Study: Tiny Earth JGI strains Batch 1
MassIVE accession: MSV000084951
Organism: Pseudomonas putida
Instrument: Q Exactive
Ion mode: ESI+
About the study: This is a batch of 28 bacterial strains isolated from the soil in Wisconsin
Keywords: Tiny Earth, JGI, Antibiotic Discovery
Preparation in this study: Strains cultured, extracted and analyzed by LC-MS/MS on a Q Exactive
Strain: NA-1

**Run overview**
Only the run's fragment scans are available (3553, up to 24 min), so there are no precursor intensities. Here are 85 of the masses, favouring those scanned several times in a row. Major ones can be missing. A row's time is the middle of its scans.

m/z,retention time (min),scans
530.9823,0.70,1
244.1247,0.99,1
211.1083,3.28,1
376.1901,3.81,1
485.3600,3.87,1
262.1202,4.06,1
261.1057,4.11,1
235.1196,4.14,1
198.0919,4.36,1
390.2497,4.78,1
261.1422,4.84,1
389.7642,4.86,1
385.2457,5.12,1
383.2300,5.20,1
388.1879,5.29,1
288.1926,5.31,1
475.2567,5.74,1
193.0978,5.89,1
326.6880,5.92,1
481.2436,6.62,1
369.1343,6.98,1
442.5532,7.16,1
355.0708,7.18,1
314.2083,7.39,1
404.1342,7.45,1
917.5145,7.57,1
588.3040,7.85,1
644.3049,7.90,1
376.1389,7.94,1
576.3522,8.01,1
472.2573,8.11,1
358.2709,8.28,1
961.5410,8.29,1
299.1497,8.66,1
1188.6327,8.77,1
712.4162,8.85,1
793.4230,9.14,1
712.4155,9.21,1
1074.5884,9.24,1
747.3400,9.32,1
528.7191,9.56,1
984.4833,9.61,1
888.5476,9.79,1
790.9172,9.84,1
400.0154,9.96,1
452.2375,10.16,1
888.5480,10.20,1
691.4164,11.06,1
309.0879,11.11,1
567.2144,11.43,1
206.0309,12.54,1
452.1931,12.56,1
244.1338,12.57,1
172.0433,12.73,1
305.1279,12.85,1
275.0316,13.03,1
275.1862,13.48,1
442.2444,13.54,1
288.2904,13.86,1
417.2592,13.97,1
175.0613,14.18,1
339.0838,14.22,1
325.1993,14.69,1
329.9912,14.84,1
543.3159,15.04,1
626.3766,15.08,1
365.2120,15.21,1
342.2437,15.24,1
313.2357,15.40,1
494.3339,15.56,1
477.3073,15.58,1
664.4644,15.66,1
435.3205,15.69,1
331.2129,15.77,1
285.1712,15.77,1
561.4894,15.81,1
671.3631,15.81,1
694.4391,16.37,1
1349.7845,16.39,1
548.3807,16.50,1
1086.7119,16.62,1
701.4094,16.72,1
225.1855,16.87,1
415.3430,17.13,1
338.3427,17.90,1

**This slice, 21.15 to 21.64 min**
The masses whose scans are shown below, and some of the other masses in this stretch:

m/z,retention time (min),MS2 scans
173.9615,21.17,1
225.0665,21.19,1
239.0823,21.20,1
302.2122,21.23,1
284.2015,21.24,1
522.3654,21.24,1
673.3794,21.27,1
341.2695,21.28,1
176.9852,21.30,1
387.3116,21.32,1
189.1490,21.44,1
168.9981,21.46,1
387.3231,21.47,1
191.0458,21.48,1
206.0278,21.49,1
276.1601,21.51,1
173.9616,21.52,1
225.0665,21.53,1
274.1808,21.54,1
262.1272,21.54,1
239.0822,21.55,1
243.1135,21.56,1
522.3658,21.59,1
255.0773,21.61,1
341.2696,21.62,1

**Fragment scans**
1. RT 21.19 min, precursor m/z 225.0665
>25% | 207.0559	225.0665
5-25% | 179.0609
[M+H]+ of C13H8N2O2; probably phenazine-1-carboxylic acid, O=C(O)c1cccc2nc3ccccc3nc12 or a near isomer. (p = 0.88). Class: Diazanaphthalenes.
Fragment ions: 179.0609 C12H7N2+ (CH2O2 lost); 207.0559 C13H7N2O+ (H2O lost); 225.0665 precursor
Chance of each structure for C13H8N2O2 [M+H]+: 0.22 phenazine-1-carboxylic acid, O=C(O)c1cccc2nc3ccccc3nc12; 0.78 something else

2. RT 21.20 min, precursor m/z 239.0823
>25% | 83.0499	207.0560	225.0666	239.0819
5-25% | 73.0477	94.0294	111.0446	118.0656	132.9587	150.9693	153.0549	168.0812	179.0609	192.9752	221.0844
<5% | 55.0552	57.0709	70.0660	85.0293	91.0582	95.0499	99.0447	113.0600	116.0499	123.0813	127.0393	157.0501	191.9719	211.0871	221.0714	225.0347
Composition C14H11N2O2+; not identified further. (p = 0.94).
Fragment ions: 85.0293 C4H5O2+; 94.0294 C5H4NO+; 95.0499 C6H7O+; 111.0446 C6H7O2+; 116.0499 C8H6N+; 118.0656 C8H8N+; 168.0812 C12H10N+ (C2HNO2 lost); 179.0609 C12H7N2+ (C2H4O2 lost); 207.0560 C13H7N2O+ (CH4O lost); 211.0871 C13H11N2O+ (CO lost); 221.0714 C14H9N2O+ (H2O lost); 225.0666 C13H9N2O2+ (CH2 lost); 239.0819 precursor

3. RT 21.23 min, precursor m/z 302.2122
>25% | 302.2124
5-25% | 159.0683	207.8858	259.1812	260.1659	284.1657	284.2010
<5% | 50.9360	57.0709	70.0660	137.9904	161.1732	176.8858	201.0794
Best ion formula, uncertain: C19H28NO2+.

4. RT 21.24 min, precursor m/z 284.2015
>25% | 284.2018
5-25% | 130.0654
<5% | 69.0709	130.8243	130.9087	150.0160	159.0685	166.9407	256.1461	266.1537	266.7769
Best ion formula, uncertain: C19H26NO+.

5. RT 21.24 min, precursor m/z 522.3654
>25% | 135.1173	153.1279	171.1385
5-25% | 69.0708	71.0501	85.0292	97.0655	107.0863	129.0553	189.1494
Ion C26H52NO9+, likely [M+NH4]+ of C26H48O9; structure open. (p = 0.99). Class: Fatty Acyls.
Fragment ions: 69.0708 C5H9+; 71.0501 C4H7O+; 85.0292 C4H5O2+; 97.0655 C6H9O+; 107.0863 C8H11+; 129.0553 C6H9O3+; 135.1173 C10H15+; 153.1279 C10H17O+; 171.1385 C10H19O2+; 189.1494 C10H21O3+

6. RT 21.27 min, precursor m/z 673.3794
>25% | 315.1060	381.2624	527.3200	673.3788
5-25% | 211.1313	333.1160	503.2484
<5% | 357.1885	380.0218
[M+Na]+ of C32H58O13; a weak lead is Rha-Rha-C10-C10, CCCCCCCC(CC(=O)O)OC(=O)CC(CCCCCCC)OC1OC(C)C(O)C(O)C1OC1OC(C)C(O)C(O)C1O or something close to it. (p = 0.65). Class: Fatty Acyls.
Fragment ions: 211.1313 C10H20NaO3+; 315.1060 C12H20NaO8+; 333.1160 C12H22NaO9+; 381.2624 C20H38NaO5+; 503.2484 C22H40NaO11+; 527.3200 C26H48NaO9+; 673.3788 precursor

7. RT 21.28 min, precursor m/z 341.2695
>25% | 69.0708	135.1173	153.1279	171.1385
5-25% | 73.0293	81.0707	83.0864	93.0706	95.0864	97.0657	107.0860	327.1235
Composition C20H37O4+; not identified further. (p = 1.00).
Fragment ions: 69.0708 C5H9+; 73.0293 C3H5O2+; 81.0707 C6H9+; 83.0864 C6H11+; 93.0706 C7H9+; 95.0864 C7H11+; 97.0657 C6H9O+; 107.0860 C8H11+; 135.1173 C10H15+; 153.1279 C10H17O+; 171.1385 C10H19O2+

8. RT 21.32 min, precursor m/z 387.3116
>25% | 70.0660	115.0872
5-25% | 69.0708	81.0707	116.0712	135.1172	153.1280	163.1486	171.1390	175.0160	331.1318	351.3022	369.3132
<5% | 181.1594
By mass alone: 171.1390 C10H19O2+, 163.1486 C12H19+, 153.1280 C10H17O+, 135.1172 C10H15+, 116.0712 C5H10NO2+, 115.0872 C5H11N2O+, 81.0707 C6H9+.

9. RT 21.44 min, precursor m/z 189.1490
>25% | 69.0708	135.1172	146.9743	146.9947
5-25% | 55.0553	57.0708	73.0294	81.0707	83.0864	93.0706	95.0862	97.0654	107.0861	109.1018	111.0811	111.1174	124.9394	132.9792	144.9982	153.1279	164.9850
Ion C10H21O3+, likely [M+H]+ of C10H20O3; structure open. (p = 0.92).
Fragment ions: 55.0553 C4H7+; 57.0708 C4H9+; 69.0708 C5H9+; 73.0294 C3H5O2+; 81.0707 C6H9+; 83.0864 C6H11+; 93.0706 C7H9+; 95.0862 C7H11+; 97.0654 C6H9O+; 107.0861 C8H11+; 109.1018 C8H13+; 111.0811 C7H11O+; 111.1174 C8H15+ (C2H6O3 lost); 135.1172 C10H15+ (3 H2O lost); 153.1279 C10H17O+ (2 H2O lost)
Chance of each structure for C10H20O3 [M+H]+: 0.06 10-Hydroxydecanoic acid, O=C(O)CCCCCCCCCO; 0.05 3-Hydroxydecanoic acid, CCCCCCCC(O)CC(=O)O; 0.89 something else

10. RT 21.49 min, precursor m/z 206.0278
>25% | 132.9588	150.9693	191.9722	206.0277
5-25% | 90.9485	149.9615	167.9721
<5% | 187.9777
Reads as inorganic or metal-containing ion. (p = 0.80)

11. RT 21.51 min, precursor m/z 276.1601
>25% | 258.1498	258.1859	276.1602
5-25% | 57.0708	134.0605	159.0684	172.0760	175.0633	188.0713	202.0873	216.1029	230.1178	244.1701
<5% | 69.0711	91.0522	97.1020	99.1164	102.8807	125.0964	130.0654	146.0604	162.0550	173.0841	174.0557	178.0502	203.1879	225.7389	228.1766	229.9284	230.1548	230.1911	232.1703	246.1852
Composition C16H22NO3+; not identified further. (p = 0.96).
Fragment ions: 57.0708 C4H9+; 69.0711 C5H9+; 97.1020 C7H13+; 99.1164 C7H15+; 125.0964 C8H13O+; 130.0654 C9H8N+; 134.0605 C8H8NO+; 146.0604 C9H8NO+; 159.0684 C10H9NO+•; 162.0550 C9H8NO2+; 172.0760 C11H10NO+; 174.0557 C10H8NO2+; 175.0633 C10H9NO2+•; 178.0502 C9H8NO3+ (C7H14 lost); 188.0713 C11H10NO2+ (C5H12O lost); 202.0873 C12H12NO2+ (C4H10O lost); 216.1029 C13H14NO2+ (C3H8O lost); 230.1178 C14H16NO2+ (C2H6O lost); 230.1548 C15H20NO+ (CH2O2 lost); 232.1703 C15H22NO+ (CO2 lost); 258.1498 C16H20NO2+ (H2O lost); 276.1602 precursor
Chance of each structure for C16H21NO3 [M+H]+: 0.21 3-Heptyl-3-hydroxy-2,4(1H,3H)-quinoline-dione, CCCCCCCC1(O)C(=O)c2ccccc2N=C1O; 0.04 2-heptyl-1,3-dihydroxyquinolin-4-one, CCCCCCCc1c(O)c(=O)c2ccccc2n1O; 0.03 3-hydroxy-2-(1-hydroxyheptyl)-1H-quinolin-4-one, CCCCCCC(O)c1[nH]c2ccccc2c(=O)c1O; 0.72 something else

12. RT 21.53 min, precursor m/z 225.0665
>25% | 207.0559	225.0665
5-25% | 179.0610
Composition C13H9N2O2+; not identified further. (p = 1.00). Class: Diazanaphthalenes.
Fragment ions: 179.0610 C12H7N2+ (CH2O2 lost); 207.0559 C13H7N2O+ (H2O lost); 225.0665 precursor

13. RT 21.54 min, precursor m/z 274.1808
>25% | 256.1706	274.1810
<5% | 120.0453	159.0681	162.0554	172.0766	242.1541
Ion C17H24NO2+, likely [M+H]+ of C17H23NO2; structure open. (p = 0.80).
Fragment ions: 120.0453 C7H6NO+; 162.0554 C9H8NO2+; 172.0766 C11H10NO+; 242.1541 C16H20NO+ (CH4O lost); 256.1706 C17H22NO+ (H2O lost); 274.1810 precursor

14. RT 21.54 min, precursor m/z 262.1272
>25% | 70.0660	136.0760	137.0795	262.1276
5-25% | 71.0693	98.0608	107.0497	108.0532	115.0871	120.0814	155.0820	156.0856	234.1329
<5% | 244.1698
[M+H]+ of C14H16N2O3: cyclo(tyrosyl-prolyl), O=C1NC(Cc2ccc(O)cc2)C(=O)N2CCCC12, or an isomer much like it. (p = 0.91) Class: Carboxylic acids and derivatives. The selected precursor is its M+1 isotope peak.

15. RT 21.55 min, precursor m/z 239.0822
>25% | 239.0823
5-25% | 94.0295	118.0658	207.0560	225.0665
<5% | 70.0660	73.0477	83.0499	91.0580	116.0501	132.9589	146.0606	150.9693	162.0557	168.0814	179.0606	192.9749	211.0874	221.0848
Composition C14H11N2O2+; not identified further. (p = 0.94).
Fragment ions: 94.0295 C5H4NO+; 116.0501 C8H6N+; 118.0658 C8H8N+; 146.0606 C9H8NO+ (C5H3NO lost); 162.0557 C9H8NO2+ (C5H3N lost); 168.0814 C12H10N+ (C2HNO2 lost); 179.0606 C12H7N2+ (C2H4O2 lost); 207.0560 C13H7N2O+ (CH4O lost); 211.0874 C13H11N2O+ (CO lost); 225.0665 C13H9N2O2+ (CH2 lost); 239.0823 precursor

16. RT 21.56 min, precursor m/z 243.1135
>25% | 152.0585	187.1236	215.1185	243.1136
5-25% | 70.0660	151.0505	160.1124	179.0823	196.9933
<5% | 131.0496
Composition C14H15N2O2+; not identified further. (p = 1.00).
Fragment ions: 70.0660 C4H8N+; 131.0496 C9H7O+; 151.0505 C7H7N2O2+ (C7H8 lost); 152.0585 C7H8N2O2+•; 160.1124 C11H14N+ (C3HNO2 lost); 179.0823 C9H11N2O2+ (C5H4 lost); 187.1236 C12H15N2+ (C2O2 lost); 215.1185 C13H15N2O+ (CO lost); 243.1136 precursor
Chance of each structure for C14H14N2O2 [M+H]+: 0.32 cyclo(6,7-en-Pro-Phe), O=C1NC(Cc2ccccc2)C(=O)N2CCC=C12; 0.68 something else

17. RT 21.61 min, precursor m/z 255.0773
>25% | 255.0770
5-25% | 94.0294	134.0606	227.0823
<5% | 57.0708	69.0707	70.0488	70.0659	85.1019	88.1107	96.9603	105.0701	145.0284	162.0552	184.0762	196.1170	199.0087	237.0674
Composition C14H11N2O3+; not identified further. (p = 1.00).
Fragment ions: 94.0294 C5H4NO+; 134.0606 C8H8NO+; 145.0284 C9H5O2+; 162.0552 C9H8NO2+ (C5H3NO lost); 184.0762 C12H10NO+ (C2HNO2 lost); 227.0823 C13H11N2O2+ (CO lost); 237.0674 C14H9N2O2+ (H2O lost); 255.0770 precursor

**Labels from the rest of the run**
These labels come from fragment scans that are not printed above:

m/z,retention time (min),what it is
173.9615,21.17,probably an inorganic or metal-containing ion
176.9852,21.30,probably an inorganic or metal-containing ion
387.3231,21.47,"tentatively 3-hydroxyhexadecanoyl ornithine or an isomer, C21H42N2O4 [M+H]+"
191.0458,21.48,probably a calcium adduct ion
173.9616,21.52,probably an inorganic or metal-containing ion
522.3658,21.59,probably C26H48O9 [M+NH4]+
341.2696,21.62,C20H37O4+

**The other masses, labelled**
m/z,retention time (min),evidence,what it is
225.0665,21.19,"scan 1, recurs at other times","likely phenazine-1-carboxylic acid or an isomer, C13H8N2O2 [M+H]+ (perhaps background, or a peak's tail)"
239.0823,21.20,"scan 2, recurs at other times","C14H11N2O2+ (perhaps background, or a peak's tail)"
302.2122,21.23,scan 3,tentatively C19H28NO2+
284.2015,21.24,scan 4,tentatively C19H26NO+
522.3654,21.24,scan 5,probably C26H48O9 [M+NH4]+
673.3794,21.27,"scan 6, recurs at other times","tentatively Rha-Rha-C10-C10 or an isomer, C32H58O13 [M+Na]+ (perhaps background, or a peak's tail)"
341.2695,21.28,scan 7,C20H37O4+
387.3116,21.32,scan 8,unknown
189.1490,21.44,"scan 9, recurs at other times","probably C10H20O3 [M+H]+ (perhaps background, or a peak's tail)"
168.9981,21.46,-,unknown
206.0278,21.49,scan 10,probably an inorganic or metal-containing ion
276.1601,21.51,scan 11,C16H22NO3+
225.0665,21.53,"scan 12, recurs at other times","C13H9N2O2+ (perhaps background, or a peak's tail)"
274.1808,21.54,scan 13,probably C17H23NO2 [M+H]+
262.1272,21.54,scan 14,perhaps an isotope peak of C14H17N2O3+
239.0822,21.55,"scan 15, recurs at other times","C14H11N2O2+ (perhaps background, or a peak's tail)"
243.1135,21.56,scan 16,C14H15N2O2+
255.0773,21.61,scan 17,C14H11N2O3+